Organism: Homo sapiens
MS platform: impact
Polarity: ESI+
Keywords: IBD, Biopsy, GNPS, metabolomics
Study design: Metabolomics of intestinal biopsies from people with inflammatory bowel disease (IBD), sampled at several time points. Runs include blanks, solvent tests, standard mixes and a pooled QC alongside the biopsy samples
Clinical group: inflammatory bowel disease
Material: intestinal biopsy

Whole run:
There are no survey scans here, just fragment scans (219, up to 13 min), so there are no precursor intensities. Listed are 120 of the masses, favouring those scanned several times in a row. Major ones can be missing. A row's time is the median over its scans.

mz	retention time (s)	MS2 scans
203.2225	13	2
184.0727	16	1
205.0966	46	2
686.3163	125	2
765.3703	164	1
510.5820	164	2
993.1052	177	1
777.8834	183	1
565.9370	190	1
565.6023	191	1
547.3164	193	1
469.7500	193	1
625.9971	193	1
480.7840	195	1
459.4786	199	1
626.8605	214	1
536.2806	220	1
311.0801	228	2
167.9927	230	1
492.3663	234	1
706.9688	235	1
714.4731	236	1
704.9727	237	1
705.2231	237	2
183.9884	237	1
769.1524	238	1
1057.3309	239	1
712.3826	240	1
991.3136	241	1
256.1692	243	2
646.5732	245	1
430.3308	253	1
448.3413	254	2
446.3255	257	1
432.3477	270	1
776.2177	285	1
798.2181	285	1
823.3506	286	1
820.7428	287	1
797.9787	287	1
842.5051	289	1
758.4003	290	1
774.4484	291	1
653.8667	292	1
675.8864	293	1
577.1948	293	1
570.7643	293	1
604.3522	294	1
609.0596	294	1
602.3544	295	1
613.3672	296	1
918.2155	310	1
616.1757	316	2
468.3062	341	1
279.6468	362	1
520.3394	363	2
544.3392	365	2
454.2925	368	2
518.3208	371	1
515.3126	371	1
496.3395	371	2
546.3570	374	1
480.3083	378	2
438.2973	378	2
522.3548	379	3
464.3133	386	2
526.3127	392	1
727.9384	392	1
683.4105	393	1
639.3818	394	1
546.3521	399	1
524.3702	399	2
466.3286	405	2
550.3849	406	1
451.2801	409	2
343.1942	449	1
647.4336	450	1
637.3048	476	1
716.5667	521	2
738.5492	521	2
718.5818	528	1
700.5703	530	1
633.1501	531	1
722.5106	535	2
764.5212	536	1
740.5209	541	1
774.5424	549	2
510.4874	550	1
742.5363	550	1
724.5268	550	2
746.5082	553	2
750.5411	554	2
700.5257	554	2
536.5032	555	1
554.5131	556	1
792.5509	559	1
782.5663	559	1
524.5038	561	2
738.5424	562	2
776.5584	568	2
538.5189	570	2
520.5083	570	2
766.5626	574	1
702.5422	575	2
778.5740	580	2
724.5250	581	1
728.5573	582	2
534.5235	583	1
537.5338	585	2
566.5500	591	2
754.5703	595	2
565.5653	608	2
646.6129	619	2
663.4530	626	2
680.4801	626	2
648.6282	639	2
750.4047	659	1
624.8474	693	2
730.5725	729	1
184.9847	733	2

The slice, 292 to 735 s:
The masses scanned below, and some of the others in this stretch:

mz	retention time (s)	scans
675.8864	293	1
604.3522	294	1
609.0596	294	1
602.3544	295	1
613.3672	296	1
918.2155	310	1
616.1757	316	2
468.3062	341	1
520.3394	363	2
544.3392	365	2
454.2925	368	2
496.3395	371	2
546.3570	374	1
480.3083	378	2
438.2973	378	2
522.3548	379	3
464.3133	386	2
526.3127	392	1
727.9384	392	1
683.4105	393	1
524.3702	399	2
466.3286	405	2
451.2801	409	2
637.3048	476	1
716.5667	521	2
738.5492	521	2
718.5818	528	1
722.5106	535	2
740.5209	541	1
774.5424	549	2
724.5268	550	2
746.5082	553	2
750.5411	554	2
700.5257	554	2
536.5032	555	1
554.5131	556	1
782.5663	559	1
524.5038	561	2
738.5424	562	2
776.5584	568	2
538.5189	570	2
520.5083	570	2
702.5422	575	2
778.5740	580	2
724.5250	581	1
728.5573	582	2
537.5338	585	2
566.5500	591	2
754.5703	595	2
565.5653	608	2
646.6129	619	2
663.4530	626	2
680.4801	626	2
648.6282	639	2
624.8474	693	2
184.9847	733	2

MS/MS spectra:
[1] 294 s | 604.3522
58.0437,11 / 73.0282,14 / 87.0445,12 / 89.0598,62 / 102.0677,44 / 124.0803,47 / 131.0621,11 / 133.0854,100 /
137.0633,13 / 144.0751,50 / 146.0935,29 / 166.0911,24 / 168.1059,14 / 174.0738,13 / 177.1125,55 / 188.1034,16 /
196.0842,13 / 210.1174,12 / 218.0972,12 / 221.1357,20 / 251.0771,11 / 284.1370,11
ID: Fragments with one fitting formula: 133.0854 C6H13O3+, 89.0598 C4H9O2+, 87.0445 C4H7O2+, 73.0282 C3H5O2+. Often a marker: 133.0854 (polyethylene glycol unit), 89.0598 (polyethylene glycol unit); isomers are possible. Formula: undetermined. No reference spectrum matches.

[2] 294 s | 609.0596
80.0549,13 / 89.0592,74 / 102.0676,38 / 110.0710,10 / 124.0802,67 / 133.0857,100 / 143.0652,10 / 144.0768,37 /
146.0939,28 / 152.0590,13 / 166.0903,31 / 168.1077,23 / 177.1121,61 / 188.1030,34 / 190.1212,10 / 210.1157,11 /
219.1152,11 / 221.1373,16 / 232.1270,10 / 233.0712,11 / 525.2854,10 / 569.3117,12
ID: Fragments with one fitting formula: 133.0857 C6H13O3+, 110.0710 C5H8N3+, 89.0592 C4H9O2+. Often a marker: 133.0857 (polyethylene glycol unit), 89.0592 (polyethylene glycol unit); isomers are possible. Formula: undetermined. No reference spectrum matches.

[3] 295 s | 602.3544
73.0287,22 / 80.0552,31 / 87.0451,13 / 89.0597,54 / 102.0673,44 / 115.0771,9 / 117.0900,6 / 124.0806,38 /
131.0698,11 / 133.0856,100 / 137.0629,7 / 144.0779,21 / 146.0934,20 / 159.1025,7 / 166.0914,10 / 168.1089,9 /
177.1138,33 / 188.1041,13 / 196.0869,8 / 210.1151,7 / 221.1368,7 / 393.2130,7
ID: Fragments with one fitting formula: 133.0856 C6H13O3+, 131.0698 C6H11O3+, 89.0597 C4H9O2+, 73.0287 C3H5O2+. Often a marker: 133.0856 (polyethylene glycol unit), 89.0597 (polyethylene glycol unit); isomers are possible. Formula: undetermined. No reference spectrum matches.

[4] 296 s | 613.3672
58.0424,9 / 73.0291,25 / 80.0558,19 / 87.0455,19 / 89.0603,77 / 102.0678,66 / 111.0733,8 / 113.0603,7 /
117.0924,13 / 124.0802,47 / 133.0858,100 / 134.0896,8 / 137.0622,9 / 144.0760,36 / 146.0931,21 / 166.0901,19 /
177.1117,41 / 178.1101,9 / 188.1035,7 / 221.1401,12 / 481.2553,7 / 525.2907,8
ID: Fragments with one fitting formula: 144.0760 C5H10N3O2+, 133.0858 C6H13O3+. Often a marker: 133.0858 (polyethylene glycol unit); isomers are possible. Formula: undetermined. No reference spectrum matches.

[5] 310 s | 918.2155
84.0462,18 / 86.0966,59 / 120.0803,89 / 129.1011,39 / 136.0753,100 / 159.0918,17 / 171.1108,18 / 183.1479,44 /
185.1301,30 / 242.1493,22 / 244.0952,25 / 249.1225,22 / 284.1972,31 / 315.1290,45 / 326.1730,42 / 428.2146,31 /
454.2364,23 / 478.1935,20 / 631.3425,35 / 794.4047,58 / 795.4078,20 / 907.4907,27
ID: Fragments with one fitting formula: 159.0918 C10H11N2+, 136.0753 C8H10NO+, 120.0803 C8H10N+, 86.0966 C5H12N+. Often a marker: 159.0918 (tryptophan immonium), 136.0753 (tyrosine immonium), 120.0803 (phenylalanine immonium); isomers are possible. Formula: undetermined. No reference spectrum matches.

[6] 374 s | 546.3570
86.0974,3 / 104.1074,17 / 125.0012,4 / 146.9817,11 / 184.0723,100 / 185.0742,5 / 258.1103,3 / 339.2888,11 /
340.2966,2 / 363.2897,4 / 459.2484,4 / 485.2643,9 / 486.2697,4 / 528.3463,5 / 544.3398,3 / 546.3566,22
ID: Likely the lipid LPC 20:3 (C28H52NO7P, [M+H]+). (p = 0.72).
Assigned peaks:
- 546.3566 = precursor
- 459.2484 = C23H40O7P+ (loss of C5H13N)
- 363.2897 = C23H39O3+
- 339.2888 = C21H39O3+
- 184.0723 = C5H15NO4P+
- 104.1074 = C5H14NO+

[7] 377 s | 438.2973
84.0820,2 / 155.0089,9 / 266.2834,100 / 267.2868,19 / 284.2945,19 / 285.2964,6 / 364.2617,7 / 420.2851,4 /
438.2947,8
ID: [M+H]+ of LPE O-16:1, C21H44NO6P; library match, given at the level the spectrum supports.
Assigned peaks:
- 438.2947 = precursor
- 420.2851 = C21H43NO5P+ (loss of H2O)
- 364.2617 = C18H39NO4P+ (loss of C3H6O2)
- 284.2945 = C18H38NO+
- 266.2834 = C18H36N+

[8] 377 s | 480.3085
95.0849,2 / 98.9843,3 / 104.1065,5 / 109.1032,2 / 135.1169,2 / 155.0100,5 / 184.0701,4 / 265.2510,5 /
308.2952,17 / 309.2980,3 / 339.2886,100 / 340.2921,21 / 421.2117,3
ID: Lipid: LPE 18:1 (C23H46NO7P, [M+H]+).
Assigned peaks:
- 339.2886 = C21H39O3+
- 308.2952 = C20H38NO+
- 265.2510 = C18H33O+
- 155.0100 = C3H8O5P+

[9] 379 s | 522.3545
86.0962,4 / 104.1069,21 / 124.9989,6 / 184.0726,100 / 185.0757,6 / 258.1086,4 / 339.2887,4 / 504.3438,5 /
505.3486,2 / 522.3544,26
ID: LPC 18:1, C26H52NO7P, [M+H]+; lysophosphatidylcholine by its class-specific fragments. The chain is known only by its carbons and double bonds.
Assigned peaks:
- 522.3544 = precursor
- 504.3438 = C26H51NO6P+ (loss of H2O)
- 339.2887 = C21H39O3+
- 184.0726 = C5H15NO4P+
- 124.9989 = C2H6O4P+
- 104.1069 = C5H14NO+

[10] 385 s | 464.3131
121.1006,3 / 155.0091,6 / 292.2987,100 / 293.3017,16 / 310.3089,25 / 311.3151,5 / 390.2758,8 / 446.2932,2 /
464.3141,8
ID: Ion C23H47NO6P+, likely [M+H]+ of C23H46NO6P; structure open. (p = 0.99).
Assigned peaks:
- 464.3141 = precursor
- 390.2758 = C20H41NO4P+ (loss of C3H6O2)
- 310.3089 = C20H40NO+
- 292.2987 = C20H38N+
- 155.0091 = C3H8O5P+
Structure candidates for C23H46NO6P [M+H]+, most likely first:
- 0.14 CCCCCC=CCC=CCCCCCCCCNCCOP(=O)(O)OCC(O)CO (in silico)
- 0.86 other

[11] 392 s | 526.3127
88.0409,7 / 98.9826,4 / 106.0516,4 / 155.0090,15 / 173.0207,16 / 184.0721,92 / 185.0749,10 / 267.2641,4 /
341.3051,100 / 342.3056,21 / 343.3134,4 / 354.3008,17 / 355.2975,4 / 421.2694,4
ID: A weak lead: LPS 18:0, C24H48NO9P, [M+H]+. (p = 0.57).
Assigned peaks:
- 421.2694 = C21H42O6P+
- 354.3008 = C21H40NO3+
- 341.3051 = C21H41O3+
- 184.0721 = C5H15NO4P+
- 173.0207 = C3H10O6P+

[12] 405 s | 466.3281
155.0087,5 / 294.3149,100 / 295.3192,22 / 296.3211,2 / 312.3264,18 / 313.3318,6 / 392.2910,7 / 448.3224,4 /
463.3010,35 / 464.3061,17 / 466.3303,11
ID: Likely the lipid LPE O-18:1 (C23H48NO6P, [M+H]+). This scan alone may not settle the call. (p = 0.84).
Assigned peaks:
- 466.3303 = precursor
- 392.2910 = C20H43NO4P+ (loss of C3H6O2)
- 312.3264 = C20H42NO+
- 294.3149 = C20H40N+

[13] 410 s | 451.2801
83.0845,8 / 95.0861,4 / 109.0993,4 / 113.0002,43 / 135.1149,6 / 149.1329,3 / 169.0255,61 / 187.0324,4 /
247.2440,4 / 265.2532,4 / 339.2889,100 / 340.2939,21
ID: [M+H]+ of C22H43O7P; a weak lead is CCCCCCCCC=CCCCCCCCC(=O)OCC(O)COP(=O)(O)OC or something close to it. (p = 0.61).
Assigned peaks:
- 339.2889 = C21H39O3+
- 169.0255 = C4H10O5P+
- 113.0002 = CH6O4P+
- 95.0861 = C7H11+
- 83.0845 = C6H11+

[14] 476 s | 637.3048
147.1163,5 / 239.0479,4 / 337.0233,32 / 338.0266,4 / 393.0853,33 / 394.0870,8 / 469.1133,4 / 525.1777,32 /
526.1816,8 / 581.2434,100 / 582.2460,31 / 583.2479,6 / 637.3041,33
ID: Tentative composition C33H51O8P2+. (p = 0.58).
Assigned peaks:
- 637.3041 = precursor
- 581.2434 = C29H43O8P2+ (loss of C4H8)
- 525.1777 = C25H35O8P2+
- 393.0853 = C15H23O8P2+
- 337.0233 = C11H15O8P2+
- 147.1163 = C11H15+
Structure candidates for C33H50O8P2 [M+H]+, most likely first:
- 0.47 CC(C)(C)c1ccc(OP2(=O)OCC3(CO2)COP(=O)(Oc2ccc(C(C)(C)C)cc2C(C)(C)C)OC3)c(C(C)(C)C)c1
- 0.53 other

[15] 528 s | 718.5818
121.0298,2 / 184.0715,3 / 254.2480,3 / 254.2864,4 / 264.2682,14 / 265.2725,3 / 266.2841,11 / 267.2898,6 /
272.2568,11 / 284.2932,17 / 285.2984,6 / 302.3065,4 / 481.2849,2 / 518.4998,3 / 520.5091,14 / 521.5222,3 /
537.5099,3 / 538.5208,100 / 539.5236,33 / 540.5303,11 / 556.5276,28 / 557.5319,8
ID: The ion is C40H80NO9+. (p = 1.00).
Assigned peaks:
- 556.5276 = C34H70NO4+
- 520.5091 = C34H66NO2+
- 284.2932 = C18H38NO+
- 272.2568 = C16H34NO2+
- 266.2841 = C18H36N+
- 264.2682 = C18H34N+

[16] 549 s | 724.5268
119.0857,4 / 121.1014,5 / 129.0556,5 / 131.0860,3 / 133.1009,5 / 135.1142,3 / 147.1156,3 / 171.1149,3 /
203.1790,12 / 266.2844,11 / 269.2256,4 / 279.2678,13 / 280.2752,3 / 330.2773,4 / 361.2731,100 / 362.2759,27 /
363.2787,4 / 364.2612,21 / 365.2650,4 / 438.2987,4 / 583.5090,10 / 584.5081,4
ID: A weak lead: PE O-36:5, C41H74NO7P, [M+H]+. (p = 0.55).
Assigned peaks:
- 583.5090 = C39H67O3+
- 438.2987 = C21H45NO6P+
- 361.2731 = C23H37O3+
- 330.2773 = C22H36NO+
- 279.2678 = C19H35O+
- 269.2256 = C20H29+
- 266.2844 = C18H36N+
- 203.1790 = C15H23+
- 133.1009 = C10H13+
- 121.1014 = C9H13+
- 119.0857 = C9H11+

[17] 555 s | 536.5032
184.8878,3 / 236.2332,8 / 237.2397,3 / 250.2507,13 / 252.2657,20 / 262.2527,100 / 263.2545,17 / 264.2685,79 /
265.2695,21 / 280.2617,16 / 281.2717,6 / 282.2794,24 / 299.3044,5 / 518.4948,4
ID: Level 3: Cer 34:2;O2 | C34H65NO3 | [M+H]+. Only the total of carbons and double bonds is known.
Assigned peaks:
- 282.2794 = C18H36NO+
- 280.2617 = C18H34NO+
- 264.2685 = C18H34N+
- 262.2527 = C18H32N+

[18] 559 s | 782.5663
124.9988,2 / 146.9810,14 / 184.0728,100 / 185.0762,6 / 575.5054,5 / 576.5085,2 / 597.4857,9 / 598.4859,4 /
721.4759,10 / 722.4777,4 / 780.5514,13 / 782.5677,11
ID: Tentative composition C44H81NO8P+. (p = 0.70). Class: Glycerophospholipids.
Assigned peaks:
- 782.5677 = precursor
- 184.0728 = C5H15NO4P+

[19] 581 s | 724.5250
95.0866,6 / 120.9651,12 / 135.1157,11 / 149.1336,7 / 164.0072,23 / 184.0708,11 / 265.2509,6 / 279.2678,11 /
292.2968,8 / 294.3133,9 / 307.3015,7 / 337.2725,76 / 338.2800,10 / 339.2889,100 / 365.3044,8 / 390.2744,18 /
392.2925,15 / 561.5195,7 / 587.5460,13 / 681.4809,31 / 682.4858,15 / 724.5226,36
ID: Likely the lipid PE O-34:2 (C39H76NO7P, [M+Na]+). This ion alone may not settle the call. (p = 0.83).
Assigned peaks:
- 724.5226 = precursor
- 681.4809 = C37H71NaO7P+ (loss of C2H5N)
- 561.5195 = C35H70NaO3+
- 365.3044 = C23H41O3+
- 339.2889 = C21H39O3+
- 337.2725 = C21H37O3+
- 292.2968 = C18H39NNa+
- 279.2678 = C19H35O+
- 265.2509 = C18H33O+
- 164.0072 = C2H8NNaO4P+
- 135.1157 = C10H15+

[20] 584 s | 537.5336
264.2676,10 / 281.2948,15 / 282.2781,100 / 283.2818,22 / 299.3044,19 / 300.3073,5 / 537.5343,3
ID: [M+H]+ of C34H68N2O2; a weak lead is N-[2-(hexadecanoylamino)ethyl]hexadecanamide, CCCCCCCCCCCCCCCC(=O)NCCNC(=O)CCCCCCCCCCCCCCC or something close to it. (p = 0.68). Class: Fatty Acyls.
Assigned peaks:
- 537.5343 = precursor
- 299.3044 = C18H39N2O+
- 282.2781 = C18H36NO+
- 281.2948 = C18H37N2+
- 264.2676 = C18H34N+

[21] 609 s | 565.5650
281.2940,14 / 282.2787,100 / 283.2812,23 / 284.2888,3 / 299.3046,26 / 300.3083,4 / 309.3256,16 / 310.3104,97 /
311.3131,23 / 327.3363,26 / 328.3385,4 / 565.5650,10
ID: [M+H]+ of C36H72N2O2; probably N-[2-(hexadecanoylamino)ethyl]octadecanamide, CCCCCCCCCCCCCCCCCC(=O)NCCNC(=O)CCCCCCCCCCCCCCC or a near isomer. (p = 0.73).
Assigned peaks:
- 565.5650 = precursor
- 327.3363 = C20H43N2O+
- 310.3104 = C20H40NO+
- 309.3256 = C20H41N2+
- 299.3046 = C18H39N2O+
- 282.2787 = C18H36NO+
- 281.2940 = C18H37N2+

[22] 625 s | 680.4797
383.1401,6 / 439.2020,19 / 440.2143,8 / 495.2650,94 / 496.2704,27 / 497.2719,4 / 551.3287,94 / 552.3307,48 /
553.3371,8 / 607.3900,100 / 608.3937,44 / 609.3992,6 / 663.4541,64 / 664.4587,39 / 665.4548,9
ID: [M+NH4]+ of C42H63O4P, probably Tris(2,4-di-tert-butylphenyl)phosphate, CC(C)(C)c1ccc(OP(=O)(Oc2ccc(C(C)(C)C)cc2C(C)(C)C)Oc2ccc(C(C)(C)C)cc2C(C)(C)C)c(C(C)(C)C)c1. (p = 0.80). Class: Organic phosphoric acids and derivatives.
Assigned peaks:
- 664.4587 = C42H65O4P+•
- 663.4541 = C42H64O4P+ (loss of NH3)
- 607.3900 = C38H56O4P+ (loss of C4H11N)
- 551.3287 = C34H48O4P+
- 495.2650 = C30H40O4P+
- 439.2020 = C26H32O4P+
- 383.1401 = C22H24O4P+
Structure candidates for C42H63O4P [M+NH4]+, most likely first:
- 0.80 Tris(2,4-di-tert-butylphenyl)phosphate, CC(C)(C)c1ccc(OP(=O)(Oc2ccc(C(C)(C)C)cc2C(C)(C)C)Oc2ccc(C(C)(C)C)cc2C(C)(C)C)c(C(C)(C)C)c1
- 0.20 other

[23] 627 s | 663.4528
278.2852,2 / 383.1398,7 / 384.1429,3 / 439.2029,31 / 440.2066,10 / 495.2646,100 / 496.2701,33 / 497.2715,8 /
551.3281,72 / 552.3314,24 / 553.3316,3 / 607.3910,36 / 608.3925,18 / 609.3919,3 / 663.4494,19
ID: Comes out with scan 22, and together they fit one molecule, C42H63O4P, as [M+NH4]+ there and [M+H]+ here. Neutral formula C42H63O4P ([M+H]+); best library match Tris(2,4-di-tert-butylphenyl)phosphate, SMILES CC(C)(C)c1ccc(OP(=O)(Oc2ccc(C(C)(C)C)cc2C(C)(C)C)Oc2ccc(C(C)(C)C)cc2C(C)(C)C)c(C(C)(C)C)c1.
Assigned peaks:
- 663.4494 = precursor
- 607.3910 = C38H56O4P+ (loss of C4H8)
- 551.3281 = C34H48O4P+
- 495.2646 = C30H40O4P+
- 439.2029 = C26H32O4P+
- 383.1398 = C22H24O4P+

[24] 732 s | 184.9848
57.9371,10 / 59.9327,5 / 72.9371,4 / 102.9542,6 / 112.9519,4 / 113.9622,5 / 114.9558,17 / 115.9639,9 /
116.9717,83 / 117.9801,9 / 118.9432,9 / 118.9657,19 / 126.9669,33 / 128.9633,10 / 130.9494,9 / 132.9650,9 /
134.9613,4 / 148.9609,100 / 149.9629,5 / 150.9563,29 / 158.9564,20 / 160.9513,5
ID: Likely inorganic or metal-containing ion. (p = 0.80)

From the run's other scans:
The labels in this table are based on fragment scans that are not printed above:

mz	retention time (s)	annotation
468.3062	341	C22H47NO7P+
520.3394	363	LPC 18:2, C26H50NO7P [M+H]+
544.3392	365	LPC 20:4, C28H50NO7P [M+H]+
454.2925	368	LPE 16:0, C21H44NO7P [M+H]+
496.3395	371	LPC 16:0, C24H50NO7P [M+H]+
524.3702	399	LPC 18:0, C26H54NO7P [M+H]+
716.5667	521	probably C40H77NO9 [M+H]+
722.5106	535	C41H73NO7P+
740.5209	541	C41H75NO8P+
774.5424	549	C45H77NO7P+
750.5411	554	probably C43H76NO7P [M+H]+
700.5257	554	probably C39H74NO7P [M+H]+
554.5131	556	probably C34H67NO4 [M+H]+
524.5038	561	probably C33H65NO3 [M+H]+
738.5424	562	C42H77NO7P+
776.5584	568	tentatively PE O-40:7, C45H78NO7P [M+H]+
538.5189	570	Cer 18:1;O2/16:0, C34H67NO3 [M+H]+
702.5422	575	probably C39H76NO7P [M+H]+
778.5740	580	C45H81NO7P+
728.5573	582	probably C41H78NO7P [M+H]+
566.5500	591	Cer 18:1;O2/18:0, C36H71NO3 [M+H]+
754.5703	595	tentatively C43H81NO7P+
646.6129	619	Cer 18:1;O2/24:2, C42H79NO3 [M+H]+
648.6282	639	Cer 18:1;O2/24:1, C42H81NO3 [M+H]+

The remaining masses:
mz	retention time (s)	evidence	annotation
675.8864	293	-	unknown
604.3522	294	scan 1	unknown
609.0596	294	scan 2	unknown
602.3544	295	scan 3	unknown
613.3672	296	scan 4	unknown
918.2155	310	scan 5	unknown
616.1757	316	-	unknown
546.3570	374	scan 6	likely LPC 20:3, C28H52NO7P [M+H]+
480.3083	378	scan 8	LPE 18:1, C23H46NO7P [M+H]+
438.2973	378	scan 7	putatively LPE O-16:1, C21H44NO6P [M+H]+
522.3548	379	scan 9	LPC 18:1, C26H52NO7P [M+H]+
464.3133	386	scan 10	probably C23H46NO6P [M+H]+
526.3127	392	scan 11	tentatively LPS 18:0, C24H48NO9P [M+H]+
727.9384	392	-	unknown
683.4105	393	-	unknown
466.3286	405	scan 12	likely LPE O-18:1, C23H48NO6P [M+H]+
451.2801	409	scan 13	tentatively CCCCCCCCC=CCCCCCCCC(=O)OCC(O)COP(=O)(O)OC or an isomer, C22H43O7P [M+H]+
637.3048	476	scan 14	tentatively C33H51O8P2+
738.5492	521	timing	probably [M+Na]+ of the molecule that gives 716.5667 (C40H77NO9)
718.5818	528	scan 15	C40H80NO9+
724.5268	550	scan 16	tentatively PE O-36:5, C41H74NO7P [M+H]+
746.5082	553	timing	probably [M+Na]+ of the molecule that gives 724.5268 (tentatively PE O-36:5)
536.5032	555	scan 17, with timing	Cer 34:2;O2, C34H65NO3 [M+H]+, though it may just be [M+H-H2O]+ of the molecule that gives 554.5131 (C34H67NO4)
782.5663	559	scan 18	tentatively C44H81NO8P+
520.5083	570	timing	probably [M+H-H2O]+ of the molecule that gives 538.5189 (Cer 18:1;O2/16:0)
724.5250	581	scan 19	likely PE O-34:2, C39H76NO7P [M+Na]+
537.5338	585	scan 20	tentatively N-[2-(hexadecanoylamino)ethyl]hexadecanamide or an isomer, C34H68N2O2 [M+H]+, usually a lab contaminant
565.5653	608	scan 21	likely N-[2-(hexadecanoylamino)ethyl]octadecanamide or an isomer, C36H72N2O2 [M+H]+, usually a lab contaminant
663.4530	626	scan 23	putatively Tris(2,4-di-tert-butylphenyl)phosphate, C42H63O4P [M+H]+, usually a lab contaminant
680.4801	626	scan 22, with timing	probably [M+NH4]+ of the molecule that gives 663.4530 (putatively Tris(2,4-di-tert-butylphenyl)phosphate), usually a lab contaminant
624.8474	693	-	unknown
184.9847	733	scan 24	probably an inorganic or metal-containing ion

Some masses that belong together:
- At 521 s, 2 masses probably come from one molecule, C40H77NO9: 716.5667 [M+H]+ and 738.5492 [M+Na]+.
- At 550 s, 2 masses probably come from one molecule, tentatively PE O-36:5 (C41H74NO7P): 724.5268 [M+H]+ and 746.5082 [M+Na]+.
- At 570 s, 2 masses probably come from one molecule, Cer 18:1;O2/16:0 (C34H67NO3): 538.5189 [M+H]+ and 520.5083 [M+H-H2O]+.
- At 626 s, 2 masses probably come from one molecule, putatively Tris(2,4-di-tert-butylphenyl)phosphate (C42H63O4P), usually a lab contaminant: 663.4530 [M+H]+ and 680.4801 [M+NH4]+.